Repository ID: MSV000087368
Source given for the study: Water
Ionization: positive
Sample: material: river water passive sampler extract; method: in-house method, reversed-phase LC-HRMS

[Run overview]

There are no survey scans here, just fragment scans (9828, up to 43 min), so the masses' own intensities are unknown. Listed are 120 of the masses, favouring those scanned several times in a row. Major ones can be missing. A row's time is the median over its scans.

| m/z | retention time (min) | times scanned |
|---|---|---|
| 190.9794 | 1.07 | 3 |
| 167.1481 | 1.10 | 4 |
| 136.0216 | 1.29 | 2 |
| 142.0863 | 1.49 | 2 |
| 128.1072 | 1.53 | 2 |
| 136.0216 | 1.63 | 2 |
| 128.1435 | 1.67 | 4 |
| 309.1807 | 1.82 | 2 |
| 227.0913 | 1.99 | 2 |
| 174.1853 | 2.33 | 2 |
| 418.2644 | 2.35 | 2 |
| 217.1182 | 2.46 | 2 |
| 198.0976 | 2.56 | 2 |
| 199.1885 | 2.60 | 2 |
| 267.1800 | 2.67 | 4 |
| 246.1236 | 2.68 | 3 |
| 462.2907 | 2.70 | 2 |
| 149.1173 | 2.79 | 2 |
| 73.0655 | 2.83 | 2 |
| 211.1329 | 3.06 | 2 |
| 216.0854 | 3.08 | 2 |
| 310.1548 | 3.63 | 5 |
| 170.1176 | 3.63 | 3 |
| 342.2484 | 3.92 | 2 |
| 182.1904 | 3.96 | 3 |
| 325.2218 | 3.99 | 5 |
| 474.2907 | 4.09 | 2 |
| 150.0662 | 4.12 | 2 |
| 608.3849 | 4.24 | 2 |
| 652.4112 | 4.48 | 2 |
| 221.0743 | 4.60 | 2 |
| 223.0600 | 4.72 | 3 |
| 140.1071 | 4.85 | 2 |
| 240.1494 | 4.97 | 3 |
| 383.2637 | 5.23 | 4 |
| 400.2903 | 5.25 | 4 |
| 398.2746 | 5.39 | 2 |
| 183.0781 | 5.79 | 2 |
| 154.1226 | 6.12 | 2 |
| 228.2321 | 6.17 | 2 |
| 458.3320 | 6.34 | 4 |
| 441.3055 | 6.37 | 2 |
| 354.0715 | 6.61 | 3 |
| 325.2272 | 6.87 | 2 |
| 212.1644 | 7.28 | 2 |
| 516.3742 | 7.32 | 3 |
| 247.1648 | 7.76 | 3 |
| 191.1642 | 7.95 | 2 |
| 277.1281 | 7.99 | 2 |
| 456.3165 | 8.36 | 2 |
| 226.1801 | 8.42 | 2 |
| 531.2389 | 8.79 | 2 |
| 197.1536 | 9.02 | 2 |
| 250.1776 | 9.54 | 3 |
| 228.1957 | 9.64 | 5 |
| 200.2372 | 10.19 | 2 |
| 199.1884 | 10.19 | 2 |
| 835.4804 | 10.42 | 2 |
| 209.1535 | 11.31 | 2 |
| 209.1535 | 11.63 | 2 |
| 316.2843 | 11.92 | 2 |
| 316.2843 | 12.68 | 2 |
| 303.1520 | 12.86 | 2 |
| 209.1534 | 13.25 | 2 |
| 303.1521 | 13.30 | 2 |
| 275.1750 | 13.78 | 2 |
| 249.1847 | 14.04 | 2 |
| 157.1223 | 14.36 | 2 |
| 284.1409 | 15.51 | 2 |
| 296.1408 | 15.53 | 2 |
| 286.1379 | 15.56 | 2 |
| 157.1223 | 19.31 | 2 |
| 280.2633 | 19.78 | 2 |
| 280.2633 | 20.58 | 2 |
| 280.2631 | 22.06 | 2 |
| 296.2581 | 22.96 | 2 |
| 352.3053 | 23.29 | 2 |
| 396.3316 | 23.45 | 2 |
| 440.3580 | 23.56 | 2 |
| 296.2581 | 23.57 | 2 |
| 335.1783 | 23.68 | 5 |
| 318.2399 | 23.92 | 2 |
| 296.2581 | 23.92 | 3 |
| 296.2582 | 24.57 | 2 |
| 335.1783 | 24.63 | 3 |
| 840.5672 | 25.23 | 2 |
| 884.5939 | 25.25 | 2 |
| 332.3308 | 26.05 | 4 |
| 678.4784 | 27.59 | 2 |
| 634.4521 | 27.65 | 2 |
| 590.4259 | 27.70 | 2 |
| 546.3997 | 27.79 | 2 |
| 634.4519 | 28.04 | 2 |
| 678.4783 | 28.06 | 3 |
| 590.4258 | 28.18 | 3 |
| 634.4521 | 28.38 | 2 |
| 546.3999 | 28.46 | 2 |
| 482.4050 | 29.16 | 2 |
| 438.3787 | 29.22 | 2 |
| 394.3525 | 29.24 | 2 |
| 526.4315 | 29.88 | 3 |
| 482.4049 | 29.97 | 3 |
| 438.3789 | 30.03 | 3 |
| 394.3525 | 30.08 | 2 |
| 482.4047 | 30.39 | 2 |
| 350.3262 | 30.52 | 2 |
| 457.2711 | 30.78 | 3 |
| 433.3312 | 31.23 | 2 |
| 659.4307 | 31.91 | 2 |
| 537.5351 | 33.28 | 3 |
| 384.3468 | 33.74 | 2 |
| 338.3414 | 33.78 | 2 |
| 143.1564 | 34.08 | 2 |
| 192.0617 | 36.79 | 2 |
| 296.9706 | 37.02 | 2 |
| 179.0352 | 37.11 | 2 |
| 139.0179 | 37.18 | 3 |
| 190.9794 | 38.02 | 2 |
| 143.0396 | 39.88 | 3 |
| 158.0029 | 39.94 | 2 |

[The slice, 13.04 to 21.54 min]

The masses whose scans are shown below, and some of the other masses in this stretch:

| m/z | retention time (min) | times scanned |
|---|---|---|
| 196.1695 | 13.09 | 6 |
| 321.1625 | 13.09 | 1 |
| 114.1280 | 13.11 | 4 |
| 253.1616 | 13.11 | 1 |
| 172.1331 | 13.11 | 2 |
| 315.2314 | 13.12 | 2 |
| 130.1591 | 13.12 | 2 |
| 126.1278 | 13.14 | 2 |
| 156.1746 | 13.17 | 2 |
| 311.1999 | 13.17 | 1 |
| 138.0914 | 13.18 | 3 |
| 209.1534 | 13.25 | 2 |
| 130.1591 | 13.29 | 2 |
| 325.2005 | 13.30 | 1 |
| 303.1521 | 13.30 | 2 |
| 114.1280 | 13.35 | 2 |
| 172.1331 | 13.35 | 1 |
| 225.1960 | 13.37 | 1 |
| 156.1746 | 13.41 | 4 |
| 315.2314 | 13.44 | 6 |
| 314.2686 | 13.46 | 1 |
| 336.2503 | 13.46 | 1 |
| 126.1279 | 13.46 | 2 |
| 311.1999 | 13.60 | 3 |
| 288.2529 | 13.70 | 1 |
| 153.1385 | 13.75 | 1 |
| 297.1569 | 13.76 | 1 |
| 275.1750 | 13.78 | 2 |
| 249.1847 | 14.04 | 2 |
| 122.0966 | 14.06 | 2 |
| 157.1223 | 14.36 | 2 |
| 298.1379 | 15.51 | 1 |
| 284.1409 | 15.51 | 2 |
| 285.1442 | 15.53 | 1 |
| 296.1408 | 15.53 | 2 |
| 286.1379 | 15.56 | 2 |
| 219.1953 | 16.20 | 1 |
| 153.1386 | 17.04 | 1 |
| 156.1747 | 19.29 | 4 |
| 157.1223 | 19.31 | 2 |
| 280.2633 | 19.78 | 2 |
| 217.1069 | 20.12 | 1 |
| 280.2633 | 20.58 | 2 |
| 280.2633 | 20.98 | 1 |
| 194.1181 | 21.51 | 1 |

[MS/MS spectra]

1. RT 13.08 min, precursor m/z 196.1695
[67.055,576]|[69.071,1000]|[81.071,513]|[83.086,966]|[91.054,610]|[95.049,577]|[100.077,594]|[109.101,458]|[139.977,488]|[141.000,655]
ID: The ion is C12H22NO+. Confidence 0.97.
Peak formulas, by exact mass:
  109.101 C8H13+ loss of C4H9NO
  100.077 C5H10NO+ loss of C7H12
  95.049 C6H7O+ loss of C6H15N
  91.054 C7H7+
  83.086 C6H11+ loss of C6H11NO
  81.071 C6H9+ loss of C6H13NO
  69.071 C5H9+ loss of C7H13NO
  67.055 C5H7+ loss of C7H15NO

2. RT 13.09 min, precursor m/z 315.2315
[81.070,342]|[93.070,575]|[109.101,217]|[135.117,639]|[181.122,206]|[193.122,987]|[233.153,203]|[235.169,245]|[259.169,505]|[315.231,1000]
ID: C21H31O2+; most likely C21H30O2 as [M+H]+. No structure assigned. Confidence 0.95.
Peak formulas, by exact mass:
  315.231 precursor
  259.169 C17H23O2+ loss of C4H8
  235.169 C15H23O2+ loss of C6H8
  233.153 C15H21O2+ loss of C6H10
  193.122 C12H17O2+ loss of C9H14
  181.122 C11H17O2+ loss of C10H14
  135.117 C10H15+ loss of C11H16O2
  109.101 C8H13+
  93.070 C7H9+
  81.070 C6H9+
Possible structures for C21H30O2 [M+H]+ (probability):
  delta9-Tetrahydrocannabinol, CCCCCc1cc(O)c2c(c1)OC(C)(C)C1CCC(C)=CC21 0.21
  Cannabidiol, C=C(C)C1CCC(C)=CC1c1c(O)cc(CCCCC)cc1O 0.19
  Isotetrahydrocannabinol, C=C(C)C1CCC2(C)CC1c1c(O)cc(CCCCC)cc1O2 0.04
  C=C(C)C1CCC=C(C)C1c1c(O)cc(CCCCC)cc1O 0.04
  CC=CC1CCC(C)=CC1c1c(O)cc(CCCCC)cc1O 0.04
  not listed 0.48

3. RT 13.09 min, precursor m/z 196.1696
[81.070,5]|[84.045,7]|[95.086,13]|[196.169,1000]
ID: The ion is C12H22NO+. Confidence 1.00.
Peak formulas, by exact mass:
  196.169 precursor
  95.086 C7H11+ loss of C5H11NO
  84.045 C4H6NO+ loss of C8H16
  81.070 C6H9+ loss of C6H13NO

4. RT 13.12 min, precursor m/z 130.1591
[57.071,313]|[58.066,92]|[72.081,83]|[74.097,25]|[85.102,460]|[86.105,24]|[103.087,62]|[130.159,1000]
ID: The ion is C8H20N+. Confidence 0.97. Likely class: Organonitrogen compounds.
Peak formulas, by exact mass:
  130.159 precursor
  85.102 C6H13+ loss of C2H7N
  74.097 C4H12N+ loss of C4H8
  72.081 C4H10N+ loss of C4H10
  58.066 C3H8N+ loss of C5H12
  57.071 C4H9+ loss of C4H11N

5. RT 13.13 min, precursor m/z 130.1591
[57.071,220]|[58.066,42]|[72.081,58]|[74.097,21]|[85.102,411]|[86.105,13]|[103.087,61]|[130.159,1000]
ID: The ion is C8H20N+. Confidence 0.97. Likely class: Organonitrogen compounds.
Peak formulas, by exact mass:
  130.159 precursor
  85.102 C6H13+ loss of C2H7N
  74.097 C4H12N+ loss of C4H8
  72.081 C4H10N+ loss of C4H10
  58.066 C3H8N+ loss of C5H12
  57.071 C4H9+ loss of C4H11N

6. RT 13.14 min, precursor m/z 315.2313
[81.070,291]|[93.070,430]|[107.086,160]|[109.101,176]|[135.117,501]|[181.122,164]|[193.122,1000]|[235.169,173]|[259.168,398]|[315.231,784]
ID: C21H31O2+; most likely C21H30O2 as [M+H]+. No structure assigned. Confidence 0.95.
Peak formulas, by exact mass:
  315.231 precursor
  259.168 C17H23O2+ loss of C4H8
  235.169 C15H23O2+ loss of C6H8
  193.122 C12H17O2+ loss of C9H14
  181.122 C11H17O2+ loss of C10H14
  135.117 C10H15+ loss of C11H16O2
  109.101 C8H13+
  107.086 C8H11+
  93.070 C7H9+
  81.070 C6H9+
Possible structures for C21H30O2 [M+H]+ (probability):
  delta9-Tetrahydrocannabinol, CCCCCc1cc(O)c2c(c1)OC(C)(C)C1CCC(C)=CC21 0.21
  Cannabidiol, C=C(C)C1CCC(C)=CC1c1c(O)cc(CCCCC)cc1O 0.19
  Isotetrahydrocannabinol, C=C(C)C1CCC2(C)CC1c1c(O)cc(CCCCC)cc1O2 0.04
  C=C(C)C1CCC=C(C)C1c1c(O)cc(CCCCC)cc1O 0.04
  CC=CC1CCC(C)=CC1c1c(O)cc(CCCCC)cc1O 0.04
  not listed 0.48

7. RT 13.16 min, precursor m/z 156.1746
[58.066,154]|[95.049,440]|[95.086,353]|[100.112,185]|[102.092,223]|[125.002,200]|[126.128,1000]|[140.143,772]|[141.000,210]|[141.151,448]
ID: The ion is C10H22N+. Confidence 0.98.
Peak formulas, by exact mass:
  140.143 C9H18N+ loss of CH4
  126.128 C8H16N+ loss of C2H6
  100.112 C6H14N+ loss of C4H8
  58.066 C3H8N+ loss of C7H14

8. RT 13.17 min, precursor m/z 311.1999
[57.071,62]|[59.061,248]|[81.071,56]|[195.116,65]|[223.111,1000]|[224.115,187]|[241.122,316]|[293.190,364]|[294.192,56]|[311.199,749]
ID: [M+H]+ of C21H26O2: Cannabinol, CCCCCc1cc(O)c2c(c1)OC(C)(C)c1ccc(C)cc1-2, or an isomer much like it. Confidence 0.96.
Peak formulas, by exact mass:
  311.199 precursor
  293.190 C21H25O+ loss of H2O
  241.122 C16H17O2+ loss of C5H10
  223.111 C16H15O+ loss of C5H12O
  195.116 C15H15+ loss of C6H12O2
  81.071 C6H9+
  57.071 C4H9+
Possible structures for C21H26O2 [M+H]+ (probability):
  Cannabinol, CCCCCc1cc(O)c2c(c1)OC(C)(C)c1ccc(C)cc1-2 0.36
  Cannabinodiol, C=C(C)c1ccc(C)cc1-c1c(O)cc(CCCCC)cc1O 0.05
  6,6,10-trimethyl-3-pentylbenzo[c]chromen-1-ol, CCCCCc1cc(O)c2c(c1)OC(C)(C)c1cccc(C)c1-2 0.04
  not listed 0.55

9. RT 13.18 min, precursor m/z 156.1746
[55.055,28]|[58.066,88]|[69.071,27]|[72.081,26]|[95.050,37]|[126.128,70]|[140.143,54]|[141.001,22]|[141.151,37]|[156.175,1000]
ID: The ion is C10H22N+. Confidence 1.00.
Peak formulas, by exact mass:
  156.175 precursor
  140.143 C9H18N+ loss of CH4
  126.128 C8H16N+ loss of C2H6
  72.081 C4H10N+ loss of C6H12
  69.071 C5H9+ loss of C5H13N
  58.066 C3H8N+ loss of C7H14
  55.055 C4H7+ loss of C6H15N
Possible structures for C10H22N [M]+ (probability):
  1,1,4,4-tetramethylazepan-1-ium, CC1(C)CCC[N+](C)(C)CC1 0.10
  1,1,2,2,3,3-hexamethylpyrrolidin-1-ium, CC1(C)CC[N+](C)(C)C1(C)C 0.04
  not listed 0.86

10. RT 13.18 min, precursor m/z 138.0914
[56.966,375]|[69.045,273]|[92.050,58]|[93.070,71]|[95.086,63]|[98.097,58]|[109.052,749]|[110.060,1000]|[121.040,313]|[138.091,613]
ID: C8H12NO+; most likely C8H11NO as [M+H]+. No structure assigned. Confidence 0.95.
Peak formulas, by exact mass:
  138.091 precursor
  110.060 C6H8NO+ loss of C2H4
  109.052 C6H7NO+•
  95.086 C7H11+ loss of HNCO
  93.070 C7H9+ loss of CH3NO
  92.050 C6H6N+ loss of C2H6O
Possible structures for C8H11NO [M+H]+ (probability):
  4-(ethylamino)phenol, CCNc1ccc(O)cc1 0.15
  not listed 0.85

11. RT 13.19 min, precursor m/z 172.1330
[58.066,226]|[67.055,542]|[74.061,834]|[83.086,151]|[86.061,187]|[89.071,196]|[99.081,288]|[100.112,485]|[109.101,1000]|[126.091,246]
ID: The ion is C9H18NO2+. Confidence 1.00.
Peak formulas, by exact mass:
  109.101 C8H13+ loss of CH5NO2
  99.081 C6H11O+ loss of C3H7NO
  83.086 C6H11+ loss of C3H7NO2
  67.055 C5H7+ loss of C4H11NO2

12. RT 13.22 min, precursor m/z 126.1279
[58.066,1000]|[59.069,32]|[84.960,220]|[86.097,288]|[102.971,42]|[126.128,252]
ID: The ion is C8H16N+. Possibly formed in the source. Confidence 0.98.
Peak formulas, by exact mass:
  126.128 precursor
  86.097 C5H12N+ loss of C3H4
  58.066 C3H8N+ loss of C5H8

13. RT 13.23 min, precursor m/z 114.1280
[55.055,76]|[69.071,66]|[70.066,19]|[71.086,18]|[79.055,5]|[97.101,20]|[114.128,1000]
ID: C7H16N+; most likely C7H15N as [M+H]+. No structure assigned. Confidence 0.99.
Peak formulas, by exact mass:
  114.128 precursor
  97.101 C7H13+ loss of NH3
  71.086 C5H11+ loss of C2H5N
  70.066 C4H8N+ loss of C3H8
  69.071 C5H9+ loss of C2H7N
  55.055 C4H7+ loss of C3H9N
Possible structures for C7H15N [M+H]+ (probability):
  Azocane, C1CCCNCCC1 0.10
  2,6-Dimethylpiperidine, CC1CCCC(C)N1 0.04
  hept-6-en-1-amine, C=CCCCCCN 0.03
  N-ethenyl-3-methylbutan-1-amine, C=CNCCC(C)C 0.03
  not listed 0.80

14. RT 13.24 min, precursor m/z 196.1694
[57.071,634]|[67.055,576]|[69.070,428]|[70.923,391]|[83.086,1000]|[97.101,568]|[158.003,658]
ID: The ion is C12H22NO+. Confidence 0.99.
Peak formulas, by exact mass:
  97.101 C7H13+ loss of C5H9NO
  83.086 C6H11+ loss of C6H11NO
  69.070 C5H9+ loss of C7H13NO
  67.055 C5H7+ loss of C7H15NO
  57.071 C4H9+ loss of C8H13NO

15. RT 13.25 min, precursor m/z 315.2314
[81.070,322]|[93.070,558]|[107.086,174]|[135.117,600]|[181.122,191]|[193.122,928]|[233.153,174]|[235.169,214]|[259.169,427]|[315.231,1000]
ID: C21H31O2+; most likely C21H30O2 as [M+H]+. No structure assigned. Confidence 0.95.
Peak formulas, by exact mass:
  315.231 precursor
  259.169 C17H23O2+ loss of C4H8
  235.169 C15H23O2+ loss of C6H8
  233.153 C15H21O2+ loss of C6H10
  193.122 C12H17O2+ loss of C9H14
  181.122 C11H17O2+ loss of C10H14
  135.117 C10H15+ loss of C11H16O2
  107.086 C8H11+
  93.070 C7H9+
  81.070 C6H9+
Possible structures for C21H30O2 [M+H]+ (probability):
  delta9-Tetrahydrocannabinol, CCCCCc1cc(O)c2c(c1)OC(C)(C)C1CCC(C)=CC21 0.21
  Cannabidiol, C=C(C)C1CCC(C)=CC1c1c(O)cc(CCCCC)cc1O 0.19
  Isotetrahydrocannabinol, C=C(C)C1CCC2(C)CC1c1c(O)cc(CCCCC)cc1O2 0.04
  C=C(C)C1CCC=C(C)C1c1c(O)cc(CCCCC)cc1O 0.04
  CC=CC1CCC(C)=CC1c1c(O)cc(CCCCC)cc1O 0.04
  not listed 0.48

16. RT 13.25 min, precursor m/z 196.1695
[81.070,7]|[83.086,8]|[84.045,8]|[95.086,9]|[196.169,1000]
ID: The ion is C12H22NO+. Confidence 1.00.
Peak formulas, by exact mass:
  196.169 precursor
  95.086 C7H11+ loss of C5H11NO
  84.045 C4H6NO+ loss of C8H16
  83.086 C6H11+ loss of C6H11NO
  81.070 C6H9+ loss of C6H13NO

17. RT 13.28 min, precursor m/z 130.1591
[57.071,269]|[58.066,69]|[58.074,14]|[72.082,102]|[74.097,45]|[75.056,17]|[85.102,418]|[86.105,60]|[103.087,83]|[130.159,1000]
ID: The ion is C8H20N+. Confidence 0.97. Likely class: Organonitrogen compounds.
Peak formulas, by exact mass:
  130.159 precursor
  85.102 C6H13+ loss of C2H7N
  74.097 C4H12N+ loss of C4H8
  72.082 C4H10N+ loss of C4H10
  58.066 C3H8N+ loss of C5H12
  57.071 C4H9+ loss of C4H11N

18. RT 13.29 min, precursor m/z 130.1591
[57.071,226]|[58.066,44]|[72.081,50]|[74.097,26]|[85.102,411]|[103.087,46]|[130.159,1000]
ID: The ion is C8H20N+. Confidence 0.97. Likely class: Organonitrogen compounds.
Peak formulas, by exact mass:
  130.159 precursor
  85.102 C6H13+ loss of C2H7N
  74.097 C4H12N+ loss of C4H8
  72.081 C4H10N+ loss of C4H10
  58.066 C3H8N+ loss of C5H12
  57.071 C4H9+ loss of C4H11N

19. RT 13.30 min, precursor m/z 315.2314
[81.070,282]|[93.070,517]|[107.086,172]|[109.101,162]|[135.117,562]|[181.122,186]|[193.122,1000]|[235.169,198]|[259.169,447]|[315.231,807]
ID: C21H31O2+; most likely C21H30O2 as [M+H]+. No structure assigned. Confidence 0.95.
Peak formulas, by exact mass:
  315.231 precursor
  259.169 C17H23O2+ loss of C4H8
  235.169 C15H23O2+ loss of C6H8
  193.122 C12H17O2+ loss of C9H14
  181.122 C11H17O2+ loss of C10H14
  135.117 C10H15+ loss of C11H16O2
  109.101 C8H13+
  107.086 C8H11+
  93.070 C7H9+
  81.070 C6H9+
Possible structures for C21H30O2 [M+H]+ (probability):
  delta9-Tetrahydrocannabinol, CCCCCc1cc(O)c2c(c1)OC(C)(C)C1CCC(C)=CC21 0.21
  Cannabidiol, C=C(C)C1CCC(C)=CC1c1c(O)cc(CCCCC)cc1O 0.19
  Isotetrahydrocannabinol, C=C(C)C1CCC2(C)CC1c1c(O)cc(CCCCC)cc1O2 0.04
  C=C(C)C1CCC=C(C)C1c1c(O)cc(CCCCC)cc1O 0.04
  CC=CC1CCC(C)=CC1c1c(O)cc(CCCCC)cc1O 0.04
  not listed 0.48

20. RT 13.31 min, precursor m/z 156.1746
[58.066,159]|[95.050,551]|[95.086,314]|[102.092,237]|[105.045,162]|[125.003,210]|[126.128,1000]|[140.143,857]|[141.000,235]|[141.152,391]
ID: The ion is C10H22N+. Confidence 0.98.
Peak formulas, by exact mass:
  140.143 C9H18N+ loss of CH4
  126.128 C8H16N+ loss of C2H6
  58.066 C3H8N+ loss of C7H14

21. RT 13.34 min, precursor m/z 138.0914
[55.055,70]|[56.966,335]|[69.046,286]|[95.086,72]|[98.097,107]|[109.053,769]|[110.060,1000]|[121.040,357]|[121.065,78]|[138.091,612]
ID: C8H12NO+; most likely C8H11NO as [M+H]+. No structure assigned. Confidence 0.95.
Peak formulas, by exact mass:
  138.091 precursor
  121.065 C8H9O+ loss of NH3
  110.060 C6H8NO+ loss of C2H4
  109.053 C6H7NO+•
  95.086 C7H11+ loss of HNCO
  55.055 C4H7+ loss of C4H5NO
Possible structures for C8H11NO [M+H]+ (probability):
  4-(ethylamino)phenol, CCNc1ccc(O)cc1 0.15
  not listed 0.85

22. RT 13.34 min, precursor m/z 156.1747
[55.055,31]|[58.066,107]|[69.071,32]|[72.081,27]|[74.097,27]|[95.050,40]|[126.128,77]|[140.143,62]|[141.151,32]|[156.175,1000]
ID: The ion is C10H22N+. Confidence 1.00.
Peak formulas, by exact mass:
  156.175 precursor
  140.143 C9H18N+ loss of CH4
  126.128 C8H16N+ loss of C2H6
  74.097 C4H12N+ loss of C6H10
  72.081 C4H10N+ loss of C6H12
  69.071 C5H9+ loss of C5H13N
  58.066 C3H8N+ loss of C7H14
  55.055 C4H7+ loss of C6H15N
Possible structures for C10H22N [M]+ (probability):
  1,1,4,4-tetramethylazepan-1-ium, CC1(C)CCC[N+](C)(C)CC1 0.10
  1,1,2,2,3,3-hexamethylpyrrolidin-1-ium, CC1(C)CC[N+](C)(C)C1(C)C 0.04
  not listed 0.86

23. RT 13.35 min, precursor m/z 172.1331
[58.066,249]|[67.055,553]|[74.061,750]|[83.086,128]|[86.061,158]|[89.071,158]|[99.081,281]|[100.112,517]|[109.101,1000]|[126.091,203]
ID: The ion is C9H18NO2+. Confidence 1.00.
Peak formulas, by exact mass:
  109.101 C8H13+ loss of CH5NO2
  99.081 C6H11O+ loss of C3H7NO
  83.086 C6H11+ loss of C3H7NO2
  67.055 C5H7+ loss of C4H11NO2

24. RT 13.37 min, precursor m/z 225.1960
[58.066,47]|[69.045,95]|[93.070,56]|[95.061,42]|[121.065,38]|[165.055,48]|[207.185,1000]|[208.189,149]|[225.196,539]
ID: C13H25N2O+; most likely C13H24N2O as [M+H]+. No structure assigned. Confidence 0.95.
Peak formulas, by exact mass:
  225.196 precursor
  207.185 C13H23N2+ loss of H2O
  95.061 C5H7N2+ loss of C8H18O
  93.070 C7H9+ loss of C6H16N2O
  69.045 C3H5N2+ loss of C10H20O
  58.066 C3H8N+ loss of C10H17NO
Possible structures for C13H24N2O [M+H]+ (probability):
  1-(1H-imidazol-2-yl)decan-1-ol, CCCCCCCCCC(O)c1ncc[nH]1 0.36
  1-(1H-imidazol-2-yl)decan-2-ol, CCCCCCCCC(O)Cc1ncc[nH]1 0.12
  CCCCCCCCCC(O)c1cnc[nH]1 (in silico) 0.04
  not listed 0.48

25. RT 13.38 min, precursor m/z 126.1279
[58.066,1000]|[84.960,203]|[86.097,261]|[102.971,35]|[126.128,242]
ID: The ion is C8H16N+. Possibly formed in the source. Confidence 0.98.
Peak formulas, by exact mass:
  126.128 precursor
  86.097 C5H12N+ loss of C3H4
  58.066 C3H8N+ loss of C5H8

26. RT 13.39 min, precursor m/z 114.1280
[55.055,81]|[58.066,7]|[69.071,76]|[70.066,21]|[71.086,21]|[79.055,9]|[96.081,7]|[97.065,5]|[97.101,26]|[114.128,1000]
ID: C7H16N+; most likely C7H15N as [M+H]+. No structure assigned. Confidence 0.99.
Peak formulas, by exact mass:
  114.128 precursor
  97.101 C7H13+ loss of NH3
  71.086 C5H11+ loss of C2H5N
  70.066 C4H8N+ loss of C3H8
  69.071 C5H9+ loss of C2H7N
  58.066 C3H8N+ loss of C4H8
  55.055 C4H7+ loss of C3H9N
Possible structures for C7H15N [M+H]+ (probability):
  Azocane, C1CCCNCCC1 0.10
  2,6-Dimethylpiperidine, CC1CCCC(C)N1 0.04
  hept-6-en-1-amine, C=CCCCCCN 0.03
  N-ethenyl-3-methylbutan-1-amine, C=CNCCC(C)C 0.03
  not listed 0.80

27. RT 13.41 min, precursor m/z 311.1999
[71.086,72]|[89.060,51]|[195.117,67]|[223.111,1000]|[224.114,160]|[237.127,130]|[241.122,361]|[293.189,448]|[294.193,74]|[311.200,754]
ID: [M+H]+ of C21H26O2: Cannabinol, CCCCCc1cc(O)c2c(c1)OC(C)(C)c1ccc(C)cc1-2, or an isomer much like it. Confidence 0.98. Likely class: Benzopyrans.
Peak formulas, by exact mass:
  311.200 precursor
  241.122 C16H17O2+ loss of C5H10
  237.127 C17H17O+ loss of C4H10O
  223.111 C16H15O+ loss of C5H12O
  195.117 C15H15+ loss of C6H12O2
  71.086 C5H11+
Possible structures for C21H26O2 [M+H]+ (probability):
  Cannabinol, CCCCCc1cc(O)c2c(c1)OC(C)(C)c1ccc(C)cc1-2 0.36
  Cannabinodiol, C=C(C)c1ccc(C)cc1-c1c(O)cc(CCCCC)cc1O 0.05
  6,6,10-trimethyl-3-pentylbenzo[c]chromen-1-ol, CCCCCc1cc(O)c2c(c1)OC(C)(C)c1cccc(C)c1-2 0.04
  not listed 0.55

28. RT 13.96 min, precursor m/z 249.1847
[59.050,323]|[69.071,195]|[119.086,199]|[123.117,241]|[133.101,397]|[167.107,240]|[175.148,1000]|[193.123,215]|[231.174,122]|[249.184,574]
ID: C16H25O2+; most likely C16H24O2 as [M+H]+. No structure assigned. Confidence 0.87.
Peak formulas, by exact mass:
  249.184 precursor
  231.174 C16H23O+ loss of H2O
  193.123 C12H17O2+ loss of C4H8
  175.148 C13H19+ loss of C3H6O2
  167.107 C10H15O2+ loss of C6H10
  133.101 C10H13+ loss of C6H12O2
  123.117 C9H15+ loss of C7H10O2
  119.086 C9H11+ loss of C7H14O2
  69.071 C5H9+ loss of C11H16O2
  59.050 C3H7O+ loss of C13H18O

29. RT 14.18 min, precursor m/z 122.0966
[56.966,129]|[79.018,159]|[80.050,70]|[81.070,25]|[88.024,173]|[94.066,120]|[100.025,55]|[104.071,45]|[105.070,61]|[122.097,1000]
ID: Tentative composition C8H12N+. The call may need more than this one scan.

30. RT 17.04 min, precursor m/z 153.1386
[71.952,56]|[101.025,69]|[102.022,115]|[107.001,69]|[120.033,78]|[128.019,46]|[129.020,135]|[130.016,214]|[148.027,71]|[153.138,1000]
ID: Tentative composition C9H17N2+.

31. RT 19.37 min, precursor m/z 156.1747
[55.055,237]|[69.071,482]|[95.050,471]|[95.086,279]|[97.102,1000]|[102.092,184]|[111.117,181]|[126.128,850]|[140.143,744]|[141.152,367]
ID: The ion is C10H22N+. A better scan would help confirm this. Confidence 0.96.
Peak formulas, by exact mass:
  140.143 C9H18N+ loss of CH4
  126.128 C8H16N+ loss of C2H6
  111.117 C8H15+ loss of C2H7N
  97.102 C7H13+ loss of C3H9N
  69.071 C5H9+ loss of C5H13N
  55.055 C4H7+ loss of C6H15N

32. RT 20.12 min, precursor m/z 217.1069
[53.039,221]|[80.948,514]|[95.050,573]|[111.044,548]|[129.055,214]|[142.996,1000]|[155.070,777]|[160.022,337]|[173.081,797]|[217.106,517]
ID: Tentative composition C10H17O5+. Confidence 0.52.
Peak formulas, by exact mass:
  217.106 precursor
  173.081 C8H13O4+ loss of C2H4O
  155.070 C8H11O3+ loss of C2H6O2
  129.055 C6H9O3+ loss of C4H8O2
  111.044 C6H7O2+ loss of C4H10O3
  95.050 C6H7O+ loss of C4H10O4
  53.039 C4H5+ loss of C6H12O5

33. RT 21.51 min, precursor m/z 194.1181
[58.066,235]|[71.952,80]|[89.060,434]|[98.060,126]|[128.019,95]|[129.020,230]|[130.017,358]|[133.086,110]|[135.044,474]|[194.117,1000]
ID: Tentative composition C11H16NO2+. A better scan would help confirm this. Confidence 0.67.
Peak formulas, by exact mass:
  194.117 precursor
  135.044 C8H7O2+ loss of C3H9N
  98.060 C5H8NO+ loss of C6H8O
  58.066 C3H8N+ loss of C8H8O2

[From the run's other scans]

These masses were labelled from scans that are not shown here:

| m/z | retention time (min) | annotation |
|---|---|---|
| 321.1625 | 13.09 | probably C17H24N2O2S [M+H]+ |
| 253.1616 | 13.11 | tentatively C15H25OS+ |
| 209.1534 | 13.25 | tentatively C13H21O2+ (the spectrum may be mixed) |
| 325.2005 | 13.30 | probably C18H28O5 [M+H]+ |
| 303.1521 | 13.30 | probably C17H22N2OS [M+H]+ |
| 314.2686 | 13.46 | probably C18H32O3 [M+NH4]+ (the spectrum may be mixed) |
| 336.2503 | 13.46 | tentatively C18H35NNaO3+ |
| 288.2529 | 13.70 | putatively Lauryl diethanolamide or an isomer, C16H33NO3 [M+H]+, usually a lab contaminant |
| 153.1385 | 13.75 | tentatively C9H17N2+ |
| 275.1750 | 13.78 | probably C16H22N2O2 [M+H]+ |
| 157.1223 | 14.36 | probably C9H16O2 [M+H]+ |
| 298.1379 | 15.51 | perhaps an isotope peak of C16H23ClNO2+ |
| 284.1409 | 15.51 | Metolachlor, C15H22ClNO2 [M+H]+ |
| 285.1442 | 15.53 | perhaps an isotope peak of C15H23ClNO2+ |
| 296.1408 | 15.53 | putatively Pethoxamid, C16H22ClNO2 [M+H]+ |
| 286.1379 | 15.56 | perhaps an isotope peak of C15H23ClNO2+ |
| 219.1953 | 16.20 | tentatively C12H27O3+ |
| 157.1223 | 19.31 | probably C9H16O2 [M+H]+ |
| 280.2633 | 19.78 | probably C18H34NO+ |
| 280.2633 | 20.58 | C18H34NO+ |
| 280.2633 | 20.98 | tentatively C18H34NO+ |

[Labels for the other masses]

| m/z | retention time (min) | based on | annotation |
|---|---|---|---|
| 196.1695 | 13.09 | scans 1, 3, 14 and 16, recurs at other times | C12H22NO+ (perhaps background, or a peak's tail) |
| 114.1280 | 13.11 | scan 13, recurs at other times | probably C7H15N [M+H]+ (perhaps background, or a peak's tail) |
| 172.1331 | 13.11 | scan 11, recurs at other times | C9H18NO2+ (perhaps background, or a peak's tail) |
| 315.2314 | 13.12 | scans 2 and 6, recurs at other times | probably C21H30O2 [M+H]+ (perhaps background, or a peak's tail) |
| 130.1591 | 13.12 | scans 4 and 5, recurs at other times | C8H20N+ (perhaps background, or a peak's tail) |
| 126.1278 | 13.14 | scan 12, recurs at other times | probably C8H16N+ (perhaps background, or a peak's tail) |
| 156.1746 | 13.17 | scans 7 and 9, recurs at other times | C10H22N+ (perhaps background, or a peak's tail) |
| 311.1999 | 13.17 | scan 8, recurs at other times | Cannabinol or an isomer, C21H26O2 [M+H]+ (perhaps background, or a peak's tail) |
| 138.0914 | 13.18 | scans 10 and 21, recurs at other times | probably C8H11NO [M+H]+ (perhaps background, or a peak's tail) |
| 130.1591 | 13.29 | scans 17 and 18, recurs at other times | C8H20N+ (perhaps background, or a peak's tail) |
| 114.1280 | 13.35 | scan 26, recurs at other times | probably C7H15N [M+H]+ (perhaps background, or a peak's tail) |
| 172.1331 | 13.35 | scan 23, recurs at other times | C9H18NO2+ (perhaps background, or a peak's tail) |
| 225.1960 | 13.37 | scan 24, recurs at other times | probably C13H24N2O [M+H]+ (perhaps background, or a peak's tail) |
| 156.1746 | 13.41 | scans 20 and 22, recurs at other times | C10H22N+ (perhaps background, or a peak's tail) |
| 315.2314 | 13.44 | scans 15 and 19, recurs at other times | probably C21H30O2 [M+H]+ (perhaps background, or a peak's tail) |
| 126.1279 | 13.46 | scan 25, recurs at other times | probably C8H16N+ (perhaps background, or a peak's tail) |
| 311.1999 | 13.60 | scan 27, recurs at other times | Cannabinol or an isomer, C21H26O2 [M+H]+ (perhaps background, or a peak's tail) |
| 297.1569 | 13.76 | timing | probably [M+Na]+ of the molecule that gives 275.1750 (C16H22N2O2) |
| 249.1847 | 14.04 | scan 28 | probably C16H24O2 [M+H]+ |
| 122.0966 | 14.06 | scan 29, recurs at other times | tentatively C8H12N+ (perhaps background, or a peak's tail) |
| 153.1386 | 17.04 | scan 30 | tentatively C9H17N2+ |
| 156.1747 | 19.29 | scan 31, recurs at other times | probably C10H22N+ (perhaps background, or a peak's tail) |
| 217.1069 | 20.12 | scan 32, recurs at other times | tentatively C10H17O5+ (perhaps background, or a peak's tail) |
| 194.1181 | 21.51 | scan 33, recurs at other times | tentatively C11H16NO2+ (perhaps background, or a peak's tail) |

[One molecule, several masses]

- At 13.78 min, 2 masses probably come from one molecule, C16H22N2O2: 275.1750 [M+H]+ and 297.1569 [M+Na]+.